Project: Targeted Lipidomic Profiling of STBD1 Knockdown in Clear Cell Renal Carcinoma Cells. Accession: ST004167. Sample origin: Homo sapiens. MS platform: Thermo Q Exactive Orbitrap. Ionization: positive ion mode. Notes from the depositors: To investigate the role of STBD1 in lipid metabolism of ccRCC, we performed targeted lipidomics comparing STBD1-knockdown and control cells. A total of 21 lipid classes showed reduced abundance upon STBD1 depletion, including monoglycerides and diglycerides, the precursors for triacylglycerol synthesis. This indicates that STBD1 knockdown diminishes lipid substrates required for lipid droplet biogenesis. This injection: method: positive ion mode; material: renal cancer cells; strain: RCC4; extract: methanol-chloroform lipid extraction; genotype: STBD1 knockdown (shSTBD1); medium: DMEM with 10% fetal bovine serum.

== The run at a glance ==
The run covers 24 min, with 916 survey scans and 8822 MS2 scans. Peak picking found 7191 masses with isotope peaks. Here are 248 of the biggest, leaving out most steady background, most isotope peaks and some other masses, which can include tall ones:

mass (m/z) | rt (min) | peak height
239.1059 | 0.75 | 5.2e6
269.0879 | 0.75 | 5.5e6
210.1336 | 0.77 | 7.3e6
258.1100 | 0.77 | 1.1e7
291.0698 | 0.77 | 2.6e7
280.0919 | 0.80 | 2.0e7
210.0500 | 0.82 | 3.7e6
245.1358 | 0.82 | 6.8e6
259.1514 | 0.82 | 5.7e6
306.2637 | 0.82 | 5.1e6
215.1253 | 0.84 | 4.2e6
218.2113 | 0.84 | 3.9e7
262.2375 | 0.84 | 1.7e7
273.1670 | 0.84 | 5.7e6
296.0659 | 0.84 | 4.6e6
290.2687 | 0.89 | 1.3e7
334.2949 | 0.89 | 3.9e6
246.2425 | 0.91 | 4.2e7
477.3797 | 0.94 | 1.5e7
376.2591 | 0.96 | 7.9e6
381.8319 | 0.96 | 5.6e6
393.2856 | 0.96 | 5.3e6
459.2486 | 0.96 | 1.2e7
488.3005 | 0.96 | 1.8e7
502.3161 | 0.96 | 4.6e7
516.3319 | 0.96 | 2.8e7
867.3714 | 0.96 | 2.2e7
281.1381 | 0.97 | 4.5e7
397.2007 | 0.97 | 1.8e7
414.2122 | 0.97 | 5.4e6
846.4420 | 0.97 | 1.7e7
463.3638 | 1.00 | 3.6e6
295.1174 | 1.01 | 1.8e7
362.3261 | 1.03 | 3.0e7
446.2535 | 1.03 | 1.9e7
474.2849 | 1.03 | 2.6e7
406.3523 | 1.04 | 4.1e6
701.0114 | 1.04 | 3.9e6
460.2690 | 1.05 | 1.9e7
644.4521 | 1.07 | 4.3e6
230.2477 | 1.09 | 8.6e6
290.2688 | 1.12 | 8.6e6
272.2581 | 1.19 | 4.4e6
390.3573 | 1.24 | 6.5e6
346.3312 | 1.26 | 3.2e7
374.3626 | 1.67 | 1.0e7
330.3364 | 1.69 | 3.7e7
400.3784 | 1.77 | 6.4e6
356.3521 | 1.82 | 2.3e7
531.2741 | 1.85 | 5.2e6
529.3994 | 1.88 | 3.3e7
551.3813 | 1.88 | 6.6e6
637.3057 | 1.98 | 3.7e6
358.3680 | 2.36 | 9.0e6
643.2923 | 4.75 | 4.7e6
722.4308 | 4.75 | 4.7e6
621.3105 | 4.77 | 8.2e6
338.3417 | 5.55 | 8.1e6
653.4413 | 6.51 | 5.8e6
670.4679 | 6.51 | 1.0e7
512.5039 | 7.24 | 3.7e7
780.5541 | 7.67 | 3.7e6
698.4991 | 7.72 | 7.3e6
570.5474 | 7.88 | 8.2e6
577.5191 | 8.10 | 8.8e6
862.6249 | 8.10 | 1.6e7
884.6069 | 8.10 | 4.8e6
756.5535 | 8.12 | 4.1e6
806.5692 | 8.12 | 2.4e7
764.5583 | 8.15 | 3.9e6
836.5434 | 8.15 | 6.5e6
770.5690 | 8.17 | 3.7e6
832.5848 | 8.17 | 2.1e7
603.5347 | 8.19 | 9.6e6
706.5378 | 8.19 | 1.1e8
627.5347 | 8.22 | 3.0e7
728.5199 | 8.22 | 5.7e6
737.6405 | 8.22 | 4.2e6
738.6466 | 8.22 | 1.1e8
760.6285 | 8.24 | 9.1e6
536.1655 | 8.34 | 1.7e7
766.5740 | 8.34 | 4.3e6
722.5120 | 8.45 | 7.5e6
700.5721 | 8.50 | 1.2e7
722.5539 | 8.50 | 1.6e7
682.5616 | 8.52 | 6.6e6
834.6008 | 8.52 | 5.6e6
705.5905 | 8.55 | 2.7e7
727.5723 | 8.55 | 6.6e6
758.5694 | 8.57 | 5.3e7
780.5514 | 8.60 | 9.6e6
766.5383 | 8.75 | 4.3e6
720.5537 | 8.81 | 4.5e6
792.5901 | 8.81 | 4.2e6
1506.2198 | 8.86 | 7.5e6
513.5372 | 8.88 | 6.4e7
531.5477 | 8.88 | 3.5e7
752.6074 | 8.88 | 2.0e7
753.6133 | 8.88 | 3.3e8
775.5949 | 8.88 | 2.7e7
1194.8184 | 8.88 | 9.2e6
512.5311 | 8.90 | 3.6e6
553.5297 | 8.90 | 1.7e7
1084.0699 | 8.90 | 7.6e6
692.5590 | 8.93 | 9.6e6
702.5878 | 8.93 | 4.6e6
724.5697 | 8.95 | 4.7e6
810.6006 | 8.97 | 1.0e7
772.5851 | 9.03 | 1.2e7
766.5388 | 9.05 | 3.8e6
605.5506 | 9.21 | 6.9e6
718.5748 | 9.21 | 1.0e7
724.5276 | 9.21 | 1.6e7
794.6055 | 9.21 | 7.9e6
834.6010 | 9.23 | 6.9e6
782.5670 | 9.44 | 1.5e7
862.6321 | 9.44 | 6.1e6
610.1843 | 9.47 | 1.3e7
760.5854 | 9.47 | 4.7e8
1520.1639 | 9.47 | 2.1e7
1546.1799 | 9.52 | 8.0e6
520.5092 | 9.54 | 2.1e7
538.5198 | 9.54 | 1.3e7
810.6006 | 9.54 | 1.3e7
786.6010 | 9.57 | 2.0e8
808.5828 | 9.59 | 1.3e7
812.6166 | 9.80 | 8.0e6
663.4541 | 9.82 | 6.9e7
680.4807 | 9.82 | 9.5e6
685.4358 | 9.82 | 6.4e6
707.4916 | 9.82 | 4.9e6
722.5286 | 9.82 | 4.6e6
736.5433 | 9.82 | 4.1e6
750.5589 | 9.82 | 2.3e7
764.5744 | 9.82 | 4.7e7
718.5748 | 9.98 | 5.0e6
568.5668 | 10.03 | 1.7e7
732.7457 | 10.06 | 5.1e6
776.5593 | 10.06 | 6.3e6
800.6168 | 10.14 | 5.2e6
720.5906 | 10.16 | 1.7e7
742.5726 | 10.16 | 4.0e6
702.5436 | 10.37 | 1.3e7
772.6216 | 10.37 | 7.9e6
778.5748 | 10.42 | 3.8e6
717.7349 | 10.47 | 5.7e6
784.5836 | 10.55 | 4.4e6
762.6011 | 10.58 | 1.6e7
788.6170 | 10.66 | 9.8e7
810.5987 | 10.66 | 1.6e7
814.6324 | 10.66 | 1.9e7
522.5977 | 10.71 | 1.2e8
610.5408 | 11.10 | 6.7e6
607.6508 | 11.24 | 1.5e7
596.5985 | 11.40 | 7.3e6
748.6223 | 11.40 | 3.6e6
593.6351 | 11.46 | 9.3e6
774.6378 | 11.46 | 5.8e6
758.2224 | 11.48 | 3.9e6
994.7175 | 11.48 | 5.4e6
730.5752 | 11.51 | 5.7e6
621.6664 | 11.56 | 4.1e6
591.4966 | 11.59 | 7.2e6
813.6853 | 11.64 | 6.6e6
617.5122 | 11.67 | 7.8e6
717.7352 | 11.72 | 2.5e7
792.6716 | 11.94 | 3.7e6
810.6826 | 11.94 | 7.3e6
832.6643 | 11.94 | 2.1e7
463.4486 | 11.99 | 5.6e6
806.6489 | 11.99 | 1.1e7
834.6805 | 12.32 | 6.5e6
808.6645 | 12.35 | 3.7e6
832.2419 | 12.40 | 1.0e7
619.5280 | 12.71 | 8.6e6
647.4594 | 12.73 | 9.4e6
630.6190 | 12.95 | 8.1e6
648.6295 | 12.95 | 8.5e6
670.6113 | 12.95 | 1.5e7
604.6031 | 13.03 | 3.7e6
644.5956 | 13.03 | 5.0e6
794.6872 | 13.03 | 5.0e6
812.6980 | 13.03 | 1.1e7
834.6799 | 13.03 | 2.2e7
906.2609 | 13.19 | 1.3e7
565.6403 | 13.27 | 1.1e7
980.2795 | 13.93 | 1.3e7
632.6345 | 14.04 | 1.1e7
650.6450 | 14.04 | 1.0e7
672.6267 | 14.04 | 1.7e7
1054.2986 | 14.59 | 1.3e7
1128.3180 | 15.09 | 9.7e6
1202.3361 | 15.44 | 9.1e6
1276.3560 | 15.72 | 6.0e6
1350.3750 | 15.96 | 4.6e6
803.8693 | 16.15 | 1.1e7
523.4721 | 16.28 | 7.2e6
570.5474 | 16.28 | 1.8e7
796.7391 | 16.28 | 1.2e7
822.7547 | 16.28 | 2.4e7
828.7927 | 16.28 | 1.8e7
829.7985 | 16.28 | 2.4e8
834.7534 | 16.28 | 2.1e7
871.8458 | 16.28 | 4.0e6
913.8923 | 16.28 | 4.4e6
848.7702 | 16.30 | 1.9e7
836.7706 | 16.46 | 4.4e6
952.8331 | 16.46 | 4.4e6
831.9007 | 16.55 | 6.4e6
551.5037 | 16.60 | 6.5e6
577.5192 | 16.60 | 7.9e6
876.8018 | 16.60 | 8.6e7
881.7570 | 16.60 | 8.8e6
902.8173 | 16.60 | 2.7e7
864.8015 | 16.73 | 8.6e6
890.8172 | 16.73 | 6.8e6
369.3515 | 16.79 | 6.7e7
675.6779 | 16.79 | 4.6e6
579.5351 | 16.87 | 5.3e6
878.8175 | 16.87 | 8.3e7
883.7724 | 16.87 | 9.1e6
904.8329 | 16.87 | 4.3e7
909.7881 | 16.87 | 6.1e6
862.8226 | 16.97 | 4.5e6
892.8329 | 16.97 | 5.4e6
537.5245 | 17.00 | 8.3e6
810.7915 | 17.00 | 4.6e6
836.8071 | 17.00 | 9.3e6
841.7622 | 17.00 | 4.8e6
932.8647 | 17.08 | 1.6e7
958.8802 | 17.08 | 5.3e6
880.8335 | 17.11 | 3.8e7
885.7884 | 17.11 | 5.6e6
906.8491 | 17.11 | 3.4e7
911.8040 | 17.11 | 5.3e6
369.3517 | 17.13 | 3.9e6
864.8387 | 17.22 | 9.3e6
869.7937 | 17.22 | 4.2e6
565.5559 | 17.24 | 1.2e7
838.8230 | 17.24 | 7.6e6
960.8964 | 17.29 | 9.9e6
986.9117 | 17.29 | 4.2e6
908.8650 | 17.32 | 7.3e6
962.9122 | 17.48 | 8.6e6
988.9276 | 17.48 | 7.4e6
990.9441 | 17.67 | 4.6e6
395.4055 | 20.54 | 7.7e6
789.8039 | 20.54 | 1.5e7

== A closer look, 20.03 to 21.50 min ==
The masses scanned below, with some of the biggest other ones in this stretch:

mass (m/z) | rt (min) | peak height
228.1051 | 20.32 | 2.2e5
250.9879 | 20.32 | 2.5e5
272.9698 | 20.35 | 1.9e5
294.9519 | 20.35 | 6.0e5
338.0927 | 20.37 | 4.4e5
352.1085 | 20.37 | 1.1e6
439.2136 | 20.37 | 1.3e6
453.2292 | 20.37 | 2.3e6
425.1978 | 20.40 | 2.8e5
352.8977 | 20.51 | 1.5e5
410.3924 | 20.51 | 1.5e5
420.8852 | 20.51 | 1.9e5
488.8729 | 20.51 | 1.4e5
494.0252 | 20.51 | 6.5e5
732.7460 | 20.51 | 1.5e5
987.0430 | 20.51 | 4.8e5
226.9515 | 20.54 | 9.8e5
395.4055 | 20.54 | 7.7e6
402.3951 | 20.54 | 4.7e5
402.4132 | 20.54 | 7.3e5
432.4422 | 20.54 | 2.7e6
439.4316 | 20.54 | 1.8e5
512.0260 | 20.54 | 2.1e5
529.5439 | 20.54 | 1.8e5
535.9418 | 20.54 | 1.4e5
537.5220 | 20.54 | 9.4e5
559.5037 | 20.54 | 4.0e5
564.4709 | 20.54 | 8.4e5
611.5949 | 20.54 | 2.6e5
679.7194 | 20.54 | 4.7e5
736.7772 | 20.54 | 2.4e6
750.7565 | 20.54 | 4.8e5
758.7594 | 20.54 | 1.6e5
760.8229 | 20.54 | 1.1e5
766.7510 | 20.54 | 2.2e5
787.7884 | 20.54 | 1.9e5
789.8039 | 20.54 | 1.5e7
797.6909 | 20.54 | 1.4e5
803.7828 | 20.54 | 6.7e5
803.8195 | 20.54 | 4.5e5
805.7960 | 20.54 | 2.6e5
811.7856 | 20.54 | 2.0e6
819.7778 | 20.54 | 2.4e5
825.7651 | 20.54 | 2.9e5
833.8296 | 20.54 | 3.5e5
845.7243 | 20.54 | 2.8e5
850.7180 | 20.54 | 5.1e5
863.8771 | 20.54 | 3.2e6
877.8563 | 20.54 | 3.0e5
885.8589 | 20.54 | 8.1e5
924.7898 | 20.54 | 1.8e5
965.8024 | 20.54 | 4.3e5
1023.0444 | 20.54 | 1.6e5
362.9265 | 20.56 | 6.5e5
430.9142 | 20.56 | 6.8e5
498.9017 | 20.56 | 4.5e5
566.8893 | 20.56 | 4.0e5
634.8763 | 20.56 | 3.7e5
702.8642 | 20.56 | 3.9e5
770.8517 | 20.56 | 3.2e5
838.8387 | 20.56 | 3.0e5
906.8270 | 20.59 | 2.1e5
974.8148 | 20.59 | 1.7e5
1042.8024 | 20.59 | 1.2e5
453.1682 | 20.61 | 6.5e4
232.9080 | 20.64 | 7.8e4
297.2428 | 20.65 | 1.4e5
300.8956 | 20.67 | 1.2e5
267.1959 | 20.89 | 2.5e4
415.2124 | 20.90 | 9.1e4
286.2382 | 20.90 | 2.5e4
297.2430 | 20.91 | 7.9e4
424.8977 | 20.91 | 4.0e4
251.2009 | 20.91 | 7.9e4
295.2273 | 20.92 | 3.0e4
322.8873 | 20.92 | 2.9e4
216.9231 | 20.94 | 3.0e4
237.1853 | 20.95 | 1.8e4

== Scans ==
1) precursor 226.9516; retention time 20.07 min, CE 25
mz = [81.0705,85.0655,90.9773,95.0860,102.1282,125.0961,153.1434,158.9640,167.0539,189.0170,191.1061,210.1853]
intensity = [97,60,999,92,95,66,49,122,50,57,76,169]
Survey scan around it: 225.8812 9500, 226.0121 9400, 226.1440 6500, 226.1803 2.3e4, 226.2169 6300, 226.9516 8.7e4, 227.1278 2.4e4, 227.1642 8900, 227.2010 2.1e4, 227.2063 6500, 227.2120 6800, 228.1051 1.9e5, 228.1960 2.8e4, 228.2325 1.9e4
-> Reads as salt cluster ion. Estimated probability 0.97.

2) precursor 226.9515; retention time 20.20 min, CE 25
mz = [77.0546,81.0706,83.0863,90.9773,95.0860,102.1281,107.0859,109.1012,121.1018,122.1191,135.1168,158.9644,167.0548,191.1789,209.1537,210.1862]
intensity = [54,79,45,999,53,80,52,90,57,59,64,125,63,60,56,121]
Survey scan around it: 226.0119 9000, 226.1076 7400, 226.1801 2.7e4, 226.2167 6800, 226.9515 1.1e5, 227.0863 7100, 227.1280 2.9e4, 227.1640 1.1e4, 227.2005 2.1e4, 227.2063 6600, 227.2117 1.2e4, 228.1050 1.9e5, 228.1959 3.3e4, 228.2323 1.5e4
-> Reads as salt cluster ion. Estimated probability 0.97.

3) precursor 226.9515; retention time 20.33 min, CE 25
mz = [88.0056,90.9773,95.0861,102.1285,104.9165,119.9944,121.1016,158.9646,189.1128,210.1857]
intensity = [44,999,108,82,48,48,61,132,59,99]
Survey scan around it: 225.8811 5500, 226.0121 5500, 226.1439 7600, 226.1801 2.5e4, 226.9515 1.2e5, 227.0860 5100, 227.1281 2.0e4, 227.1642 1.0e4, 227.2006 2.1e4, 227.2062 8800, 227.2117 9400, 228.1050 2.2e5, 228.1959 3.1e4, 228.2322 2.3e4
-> Reads as salt cluster ion. Estimated probability 0.97.

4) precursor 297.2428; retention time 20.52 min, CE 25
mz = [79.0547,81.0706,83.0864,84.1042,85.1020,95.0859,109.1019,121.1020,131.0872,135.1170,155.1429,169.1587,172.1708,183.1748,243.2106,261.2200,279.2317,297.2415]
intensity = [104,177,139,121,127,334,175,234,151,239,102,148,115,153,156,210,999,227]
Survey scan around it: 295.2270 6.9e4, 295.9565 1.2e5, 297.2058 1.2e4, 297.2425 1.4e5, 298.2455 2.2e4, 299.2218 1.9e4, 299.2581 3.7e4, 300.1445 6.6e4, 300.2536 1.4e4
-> The ion is C18H33O3+. Estimated probability 1.00.
Fragment ions: 297.2415 = precursor | 183.1748 = C12H23O+ | 169.1587 = C11H21O+ | 155.1429 = C10H19O+ | 135.1170 = C10H15+ | 131.0872 = C10H11+ | 121.1020 = C9H13+ | 109.1019 = C8H13+ | 95.0859 = C7H11+ | 85.1020 = C6H13+ | 83.0864 = C6H11+ | 81.0706 = C6H9+ | 79.0547 = C6H7+

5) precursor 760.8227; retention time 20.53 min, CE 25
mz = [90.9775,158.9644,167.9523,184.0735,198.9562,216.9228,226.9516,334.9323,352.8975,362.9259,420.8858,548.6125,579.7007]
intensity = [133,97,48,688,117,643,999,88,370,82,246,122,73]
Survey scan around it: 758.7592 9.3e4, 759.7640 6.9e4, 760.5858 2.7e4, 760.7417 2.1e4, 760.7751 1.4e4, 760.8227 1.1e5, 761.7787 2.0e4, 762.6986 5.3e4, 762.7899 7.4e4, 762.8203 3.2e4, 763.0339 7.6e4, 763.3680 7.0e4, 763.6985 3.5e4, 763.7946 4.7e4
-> Probably not a sample metabolite as such: salt cluster ion, C10H10O20ClNa12+. Estimated probability 0.74.

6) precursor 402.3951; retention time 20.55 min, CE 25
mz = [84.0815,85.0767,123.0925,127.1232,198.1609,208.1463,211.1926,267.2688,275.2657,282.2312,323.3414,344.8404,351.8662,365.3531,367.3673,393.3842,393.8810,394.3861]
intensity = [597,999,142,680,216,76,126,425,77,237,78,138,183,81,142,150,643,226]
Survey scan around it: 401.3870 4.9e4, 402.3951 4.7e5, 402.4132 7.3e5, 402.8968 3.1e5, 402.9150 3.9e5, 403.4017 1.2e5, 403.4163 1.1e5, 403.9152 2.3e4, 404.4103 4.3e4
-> Low-mass fragments fit 127.1232 C7H15N2+, 123.0925 C7H11N2+, 85.0767 C4H9N2+, 84.0815 C5H10N+. Possible markers: 84.0815 (lysine or pipecolate immonium). The spectrum may be mixed.

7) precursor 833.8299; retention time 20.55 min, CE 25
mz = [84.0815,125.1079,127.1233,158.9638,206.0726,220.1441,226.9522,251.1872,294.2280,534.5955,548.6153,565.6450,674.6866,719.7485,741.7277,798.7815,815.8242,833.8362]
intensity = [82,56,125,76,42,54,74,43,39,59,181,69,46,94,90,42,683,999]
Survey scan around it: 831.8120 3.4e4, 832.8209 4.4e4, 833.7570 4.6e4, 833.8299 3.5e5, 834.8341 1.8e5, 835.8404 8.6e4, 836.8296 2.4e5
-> Losses from the precursor: H2O to 815.8242. Low-mass fragments fit 127.1233 C7H15N2+, 125.1079 C7H13N2+, 84.0815 C5H10N+.

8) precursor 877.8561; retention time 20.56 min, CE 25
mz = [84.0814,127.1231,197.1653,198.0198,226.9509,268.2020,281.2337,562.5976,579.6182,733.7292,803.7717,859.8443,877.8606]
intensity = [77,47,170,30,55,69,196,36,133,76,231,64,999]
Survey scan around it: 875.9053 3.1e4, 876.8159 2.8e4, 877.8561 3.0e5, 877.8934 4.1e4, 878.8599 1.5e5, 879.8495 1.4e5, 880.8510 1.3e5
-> Low-mass fragments fit 127.1231 C7H15N2+, 84.0814 C5H10N+. Possible markers: 84.0814 (lysine or pipecolate immonium).

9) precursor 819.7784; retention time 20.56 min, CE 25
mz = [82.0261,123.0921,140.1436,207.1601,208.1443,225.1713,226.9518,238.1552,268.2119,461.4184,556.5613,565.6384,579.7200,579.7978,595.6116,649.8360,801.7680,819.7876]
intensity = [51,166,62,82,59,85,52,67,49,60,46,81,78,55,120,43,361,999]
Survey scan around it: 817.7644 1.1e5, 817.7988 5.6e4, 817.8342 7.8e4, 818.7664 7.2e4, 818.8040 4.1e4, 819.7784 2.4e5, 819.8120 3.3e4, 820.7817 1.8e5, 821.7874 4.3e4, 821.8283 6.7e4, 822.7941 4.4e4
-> Low-mass fragments fit 140.1436 C9H18N+, 123.0921 C7H11N2+.

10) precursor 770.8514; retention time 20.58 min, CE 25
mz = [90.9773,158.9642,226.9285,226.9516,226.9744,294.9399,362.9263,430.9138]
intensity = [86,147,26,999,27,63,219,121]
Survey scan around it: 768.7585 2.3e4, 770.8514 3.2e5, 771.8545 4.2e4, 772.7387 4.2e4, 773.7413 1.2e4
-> Reads as salt cluster ion. A better scan would help confirm this. Estimated probability 0.88.

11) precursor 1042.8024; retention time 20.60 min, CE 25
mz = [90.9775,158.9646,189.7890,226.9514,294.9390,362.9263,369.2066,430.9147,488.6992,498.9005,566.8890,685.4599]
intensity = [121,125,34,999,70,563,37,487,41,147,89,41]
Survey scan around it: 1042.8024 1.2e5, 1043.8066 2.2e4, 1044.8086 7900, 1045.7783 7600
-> Reads as salt cluster ion. Estimated probability 0.95.

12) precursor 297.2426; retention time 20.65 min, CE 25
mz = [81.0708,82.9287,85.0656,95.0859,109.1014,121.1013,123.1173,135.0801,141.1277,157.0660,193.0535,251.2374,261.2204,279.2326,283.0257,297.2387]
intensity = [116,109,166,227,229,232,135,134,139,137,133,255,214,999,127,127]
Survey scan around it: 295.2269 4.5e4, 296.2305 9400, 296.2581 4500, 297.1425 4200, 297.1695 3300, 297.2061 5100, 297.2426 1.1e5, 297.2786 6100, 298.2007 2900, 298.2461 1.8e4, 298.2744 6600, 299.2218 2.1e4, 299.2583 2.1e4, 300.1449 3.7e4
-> The ion is C18H33O3+. Estimated probability 1.00.
Fragment ions: 279.2326 = C18H31O2+ | 251.2374 = C17H31O+ | 141.1277 = C9H17O+ | 123.1173 = C9H15+ | 121.1013 = C9H13+ | 109.1014 = C8H13+ | 95.0859 = C7H11+ | 85.0656 = C5H9O+ | 81.0708 = C6H9+

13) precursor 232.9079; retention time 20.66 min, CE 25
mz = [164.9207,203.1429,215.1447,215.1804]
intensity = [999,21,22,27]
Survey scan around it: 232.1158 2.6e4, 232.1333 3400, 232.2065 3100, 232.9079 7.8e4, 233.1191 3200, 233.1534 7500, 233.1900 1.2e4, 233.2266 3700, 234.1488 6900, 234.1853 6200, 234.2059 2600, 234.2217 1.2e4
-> Reads as inorganic or metal-containing ion. Estimated probability 0.65.

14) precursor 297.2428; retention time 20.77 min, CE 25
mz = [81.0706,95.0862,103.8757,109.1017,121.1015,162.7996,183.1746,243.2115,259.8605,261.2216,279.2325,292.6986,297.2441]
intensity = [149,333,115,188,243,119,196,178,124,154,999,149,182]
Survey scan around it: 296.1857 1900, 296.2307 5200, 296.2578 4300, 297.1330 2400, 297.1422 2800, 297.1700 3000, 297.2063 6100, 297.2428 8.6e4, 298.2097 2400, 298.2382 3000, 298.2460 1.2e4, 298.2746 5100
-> The ion is C18H33O3+. Estimated probability 1.00.
Fragment ions: 297.2441 = precursor | 279.2325 = C18H31O2+ | 261.2216 = C18H29O+ | 243.2115 = C18H27+ | 183.1746 = C12H23O+ | 121.1015 = C9H13+ | 109.1017 = C8H13+ | 95.0862 = C7H11+ | 81.0706 = C6H9+

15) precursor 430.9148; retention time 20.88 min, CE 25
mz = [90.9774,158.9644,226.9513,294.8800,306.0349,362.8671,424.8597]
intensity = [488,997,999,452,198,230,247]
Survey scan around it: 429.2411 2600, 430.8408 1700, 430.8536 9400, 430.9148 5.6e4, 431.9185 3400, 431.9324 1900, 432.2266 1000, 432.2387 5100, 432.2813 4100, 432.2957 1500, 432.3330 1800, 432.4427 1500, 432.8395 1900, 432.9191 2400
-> Reads as salt cluster ion. Estimated probability 0.84.

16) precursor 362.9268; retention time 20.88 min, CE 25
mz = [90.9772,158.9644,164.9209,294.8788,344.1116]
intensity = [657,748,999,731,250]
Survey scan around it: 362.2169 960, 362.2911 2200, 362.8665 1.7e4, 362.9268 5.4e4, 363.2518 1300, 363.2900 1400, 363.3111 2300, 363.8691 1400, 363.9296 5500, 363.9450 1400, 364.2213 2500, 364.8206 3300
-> Reads as salt cluster ion. Estimated probability 0.65.

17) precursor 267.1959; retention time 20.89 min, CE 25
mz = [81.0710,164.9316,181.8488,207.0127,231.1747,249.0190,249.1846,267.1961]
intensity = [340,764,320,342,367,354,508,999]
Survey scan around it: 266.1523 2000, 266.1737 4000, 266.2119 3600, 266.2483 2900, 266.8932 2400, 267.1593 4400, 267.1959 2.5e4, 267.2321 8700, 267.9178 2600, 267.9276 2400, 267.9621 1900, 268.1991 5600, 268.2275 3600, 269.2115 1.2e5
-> Tentative composition C16H27O3+. A better scan would help confirm this.

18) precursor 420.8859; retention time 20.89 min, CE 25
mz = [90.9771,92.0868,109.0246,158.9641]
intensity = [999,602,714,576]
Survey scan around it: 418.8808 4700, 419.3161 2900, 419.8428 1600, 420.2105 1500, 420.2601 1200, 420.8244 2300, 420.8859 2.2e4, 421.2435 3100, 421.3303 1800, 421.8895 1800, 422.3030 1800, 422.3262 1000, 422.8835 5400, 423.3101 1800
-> Reads as inorganic or metal-containing ion. A better scan would help confirm this. Estimated probability 0.78.

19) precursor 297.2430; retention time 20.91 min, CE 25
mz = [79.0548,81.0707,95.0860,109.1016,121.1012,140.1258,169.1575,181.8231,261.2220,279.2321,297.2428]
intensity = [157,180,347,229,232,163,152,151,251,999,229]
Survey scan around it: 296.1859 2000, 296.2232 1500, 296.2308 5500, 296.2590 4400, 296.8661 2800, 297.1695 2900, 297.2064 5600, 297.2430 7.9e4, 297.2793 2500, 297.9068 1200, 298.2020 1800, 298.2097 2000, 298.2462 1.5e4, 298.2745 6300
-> The ion is C18H33O3+.

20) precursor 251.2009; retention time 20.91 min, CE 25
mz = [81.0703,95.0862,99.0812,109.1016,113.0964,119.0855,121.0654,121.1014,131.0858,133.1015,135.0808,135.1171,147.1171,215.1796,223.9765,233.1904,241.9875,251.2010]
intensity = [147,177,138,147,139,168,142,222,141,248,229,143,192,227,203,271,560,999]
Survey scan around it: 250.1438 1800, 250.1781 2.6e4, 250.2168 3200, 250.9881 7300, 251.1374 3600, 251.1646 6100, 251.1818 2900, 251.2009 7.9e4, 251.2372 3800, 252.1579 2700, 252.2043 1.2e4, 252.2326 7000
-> The ion is C16H27O2+. Estimated probability 0.91.
Fragment ions: 251.2010 = precursor | 233.1904 = C16H25O+ | 215.1796 = C16H23+ | 147.1171 = C11H15+ | 135.1171 = C10H15+ | 135.0808 = C9H11O+ | 133.1015 = C10H13+ | 131.0858 = C10H11+ | 121.1014 = C9H13+ | 121.0654 = C8H9O+ | 119.0855 = C9H11+ | 113.0964 = C7H13O+ | 109.1016 = C8H13+ | 99.0812 = C6H11O+ | 95.0862 = C7H11+ | 81.0703 = C6H9+

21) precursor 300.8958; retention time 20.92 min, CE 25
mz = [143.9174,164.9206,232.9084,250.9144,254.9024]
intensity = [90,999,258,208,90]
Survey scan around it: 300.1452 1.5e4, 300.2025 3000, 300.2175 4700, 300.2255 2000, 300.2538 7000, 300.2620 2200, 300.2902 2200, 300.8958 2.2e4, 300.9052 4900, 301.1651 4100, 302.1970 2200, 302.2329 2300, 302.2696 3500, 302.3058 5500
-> Reads as inorganic or metal-containing ion. Estimated probability 0.80.

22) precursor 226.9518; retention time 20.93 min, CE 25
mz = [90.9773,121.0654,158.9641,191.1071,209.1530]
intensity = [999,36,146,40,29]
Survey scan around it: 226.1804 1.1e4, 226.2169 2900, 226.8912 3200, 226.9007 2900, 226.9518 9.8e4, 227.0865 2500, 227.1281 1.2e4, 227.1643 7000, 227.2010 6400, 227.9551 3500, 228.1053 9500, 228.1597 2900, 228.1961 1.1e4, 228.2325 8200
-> Reads as salt cluster ion. Estimated probability 0.97.

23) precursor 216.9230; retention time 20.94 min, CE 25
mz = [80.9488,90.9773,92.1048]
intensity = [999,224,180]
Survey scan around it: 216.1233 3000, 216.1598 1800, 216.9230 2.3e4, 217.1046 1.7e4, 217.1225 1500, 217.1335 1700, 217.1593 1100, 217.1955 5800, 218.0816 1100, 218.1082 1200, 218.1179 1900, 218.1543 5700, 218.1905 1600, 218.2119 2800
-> Probably not a sample metabolite as such: salt cluster ion, C2H2O4ClNa4+. A better scan would help confirm this. Estimated probability 0.95. The spectrum may be mixed.

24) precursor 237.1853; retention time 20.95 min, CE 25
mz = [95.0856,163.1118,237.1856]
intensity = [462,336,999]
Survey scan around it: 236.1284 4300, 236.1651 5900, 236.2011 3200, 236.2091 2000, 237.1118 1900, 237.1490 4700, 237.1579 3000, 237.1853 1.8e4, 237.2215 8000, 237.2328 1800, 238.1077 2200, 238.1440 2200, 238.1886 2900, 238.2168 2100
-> The ion is C15H25O2+. A better scan would help confirm this. Estimated probability 0.97. The spectrum may be mixed.
Fragment ions: 237.1856 = precursor | 163.1118 = C11H15O+ | 95.0856 = C7H11+

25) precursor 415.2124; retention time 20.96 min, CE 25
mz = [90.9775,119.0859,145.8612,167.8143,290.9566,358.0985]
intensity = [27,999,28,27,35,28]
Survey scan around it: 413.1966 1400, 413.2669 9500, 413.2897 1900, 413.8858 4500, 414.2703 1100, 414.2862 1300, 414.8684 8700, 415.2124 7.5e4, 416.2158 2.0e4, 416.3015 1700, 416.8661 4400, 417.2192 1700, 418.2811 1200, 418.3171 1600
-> Tentative composition C24H31O6+. Estimated probability 0.62.
Ranked candidates for C24H32O7 [M+H-H2O]+: 0.49 Schizandrin, COc1cc2c(c(OC)c1OC)-c1c(cc(OC)c(OC)c1OC)CC(C)(O)C(C)C2 | 0.51 not listed
Fragment ions: 119.0859 = C9H11+

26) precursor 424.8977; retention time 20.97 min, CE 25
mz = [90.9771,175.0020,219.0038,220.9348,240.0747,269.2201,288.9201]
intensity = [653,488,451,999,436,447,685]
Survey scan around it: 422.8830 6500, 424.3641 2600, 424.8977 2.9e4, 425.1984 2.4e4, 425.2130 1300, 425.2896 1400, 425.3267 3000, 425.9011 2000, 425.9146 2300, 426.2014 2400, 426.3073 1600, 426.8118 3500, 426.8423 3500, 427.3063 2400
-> Reads as inorganic or metal-containing ion. A better scan would help confirm this. Estimated probability 0.78. The spectrum may be mixed.

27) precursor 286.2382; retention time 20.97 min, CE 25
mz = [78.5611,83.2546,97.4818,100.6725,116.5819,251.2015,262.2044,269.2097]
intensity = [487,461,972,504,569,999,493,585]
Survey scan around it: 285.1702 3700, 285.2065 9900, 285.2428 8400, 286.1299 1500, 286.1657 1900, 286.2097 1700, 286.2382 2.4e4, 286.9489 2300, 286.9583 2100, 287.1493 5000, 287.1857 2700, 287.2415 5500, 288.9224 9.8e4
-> Tentative composition C16H32NO3+. Some main peaks are unassigned, so the spectrum may be mixed.

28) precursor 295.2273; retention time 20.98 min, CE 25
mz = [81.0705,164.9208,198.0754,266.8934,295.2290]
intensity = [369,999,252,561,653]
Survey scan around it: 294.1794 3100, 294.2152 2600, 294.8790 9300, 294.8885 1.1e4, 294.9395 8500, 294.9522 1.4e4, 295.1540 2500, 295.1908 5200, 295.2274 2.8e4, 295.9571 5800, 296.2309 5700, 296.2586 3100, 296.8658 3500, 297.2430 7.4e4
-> Tentative composition C18H31O3+. A better scan would help confirm this. Some main peaks are unassigned, so the spectrum may be mixed. The spectrum may be mixed.

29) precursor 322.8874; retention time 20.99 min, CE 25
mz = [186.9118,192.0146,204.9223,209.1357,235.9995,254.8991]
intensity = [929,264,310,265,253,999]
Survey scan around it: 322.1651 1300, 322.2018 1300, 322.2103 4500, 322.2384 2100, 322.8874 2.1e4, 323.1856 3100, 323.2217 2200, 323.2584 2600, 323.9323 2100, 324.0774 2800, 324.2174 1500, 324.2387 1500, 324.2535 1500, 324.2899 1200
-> Reads as inorganic or metal-containing ion. Estimated probability 0.80.

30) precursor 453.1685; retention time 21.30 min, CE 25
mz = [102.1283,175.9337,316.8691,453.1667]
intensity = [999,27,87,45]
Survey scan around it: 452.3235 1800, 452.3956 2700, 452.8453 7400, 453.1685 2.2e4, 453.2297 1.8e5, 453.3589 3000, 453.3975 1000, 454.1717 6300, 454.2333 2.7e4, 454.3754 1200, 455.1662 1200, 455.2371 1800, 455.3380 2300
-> Tentative composition C24H30KO6+. Another ion of the same compound would help confirm this. Some main peaks are unassigned, so the spectrum may be mixed. The spectrum may be mixed.

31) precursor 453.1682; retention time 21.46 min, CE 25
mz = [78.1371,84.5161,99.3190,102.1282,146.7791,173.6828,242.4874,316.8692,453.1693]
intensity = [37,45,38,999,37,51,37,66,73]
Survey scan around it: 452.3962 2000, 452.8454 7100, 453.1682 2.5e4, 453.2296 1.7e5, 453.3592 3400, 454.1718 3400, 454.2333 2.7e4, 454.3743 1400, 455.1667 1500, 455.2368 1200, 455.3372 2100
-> Tentative composition C24H30KO6+. Another ion of the same compound would help confirm this. Some main peaks are unassigned, so the spectrum may be mixed. The spectrum may be mixed.

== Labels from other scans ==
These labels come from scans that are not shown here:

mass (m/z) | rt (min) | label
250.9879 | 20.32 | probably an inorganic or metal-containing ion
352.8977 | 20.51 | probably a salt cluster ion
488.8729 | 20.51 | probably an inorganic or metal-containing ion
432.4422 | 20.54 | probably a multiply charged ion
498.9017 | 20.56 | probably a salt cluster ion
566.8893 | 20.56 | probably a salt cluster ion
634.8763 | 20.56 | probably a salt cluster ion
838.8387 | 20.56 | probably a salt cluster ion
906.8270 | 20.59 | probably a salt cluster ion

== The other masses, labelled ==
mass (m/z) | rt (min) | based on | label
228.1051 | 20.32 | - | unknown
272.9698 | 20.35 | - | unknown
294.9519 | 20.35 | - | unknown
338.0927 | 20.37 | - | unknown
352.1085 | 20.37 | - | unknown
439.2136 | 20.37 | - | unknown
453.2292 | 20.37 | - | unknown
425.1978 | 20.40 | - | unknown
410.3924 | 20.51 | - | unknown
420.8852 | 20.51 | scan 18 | probably an inorganic or metal-containing ion
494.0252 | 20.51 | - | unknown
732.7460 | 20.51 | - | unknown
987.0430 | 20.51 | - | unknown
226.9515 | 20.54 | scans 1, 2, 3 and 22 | probably a salt cluster ion
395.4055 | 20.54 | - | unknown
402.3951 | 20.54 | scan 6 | unknown
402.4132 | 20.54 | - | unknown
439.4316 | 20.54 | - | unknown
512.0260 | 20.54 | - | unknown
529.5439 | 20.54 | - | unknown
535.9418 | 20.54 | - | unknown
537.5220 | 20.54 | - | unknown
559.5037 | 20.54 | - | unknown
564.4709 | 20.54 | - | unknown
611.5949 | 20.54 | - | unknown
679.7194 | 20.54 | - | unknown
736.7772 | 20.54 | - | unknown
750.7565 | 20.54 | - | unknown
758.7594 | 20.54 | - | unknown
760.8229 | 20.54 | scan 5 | probably a salt cluster ion
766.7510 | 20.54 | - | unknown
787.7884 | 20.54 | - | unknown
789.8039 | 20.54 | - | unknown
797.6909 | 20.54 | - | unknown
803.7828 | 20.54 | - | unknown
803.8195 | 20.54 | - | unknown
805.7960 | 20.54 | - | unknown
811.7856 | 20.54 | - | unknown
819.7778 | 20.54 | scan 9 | unknown
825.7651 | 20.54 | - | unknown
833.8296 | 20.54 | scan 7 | unknown
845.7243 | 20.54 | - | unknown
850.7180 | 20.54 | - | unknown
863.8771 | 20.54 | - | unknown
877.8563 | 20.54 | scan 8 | unknown
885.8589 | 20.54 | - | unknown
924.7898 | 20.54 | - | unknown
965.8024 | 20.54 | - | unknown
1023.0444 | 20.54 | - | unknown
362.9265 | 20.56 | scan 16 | probably a salt cluster ion
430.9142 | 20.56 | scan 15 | probably a salt cluster ion
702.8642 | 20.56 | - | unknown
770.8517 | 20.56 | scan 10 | probably a salt cluster ion
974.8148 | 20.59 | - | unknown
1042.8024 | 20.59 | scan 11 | probably a salt cluster ion
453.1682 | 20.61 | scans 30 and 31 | tentatively C24H30KO6+ (the spectrum may be mixed)
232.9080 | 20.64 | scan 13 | probably an inorganic or metal-containing ion
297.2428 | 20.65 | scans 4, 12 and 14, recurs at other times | C18H33O3+ (perhaps background, or a peak's tail)
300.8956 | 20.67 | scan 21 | probably an inorganic or metal-containing ion
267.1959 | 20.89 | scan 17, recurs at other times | tentatively C16H27O3+ (perhaps background, or a peak's tail)
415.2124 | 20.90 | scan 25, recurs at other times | tentatively C24H31O6+ (perhaps background, or a peak's tail)
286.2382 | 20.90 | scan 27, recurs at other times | tentatively C16H32NO3+ (the spectrum may be mixed) (perhaps background, or a peak's tail)
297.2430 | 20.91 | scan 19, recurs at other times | probably C18H33O3+ (perhaps background, or a peak's tail)
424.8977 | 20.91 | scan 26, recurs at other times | probably an inorganic or metal-containing ion (perhaps background, or a peak's tail)
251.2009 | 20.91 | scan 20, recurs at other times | C16H27O2+ (perhaps background, or a peak's tail)
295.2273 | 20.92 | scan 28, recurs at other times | tentatively C18H31O3+ (the spectrum may be mixed) (perhaps background, or a peak's tail)
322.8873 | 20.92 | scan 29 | probably an inorganic or metal-containing ion
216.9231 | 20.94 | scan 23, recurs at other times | probably a salt cluster ion (perhaps background, or a peak's tail)
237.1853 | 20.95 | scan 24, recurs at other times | probably C15H25O2+ (the spectrum may be mixed) (perhaps background, or a peak's tail)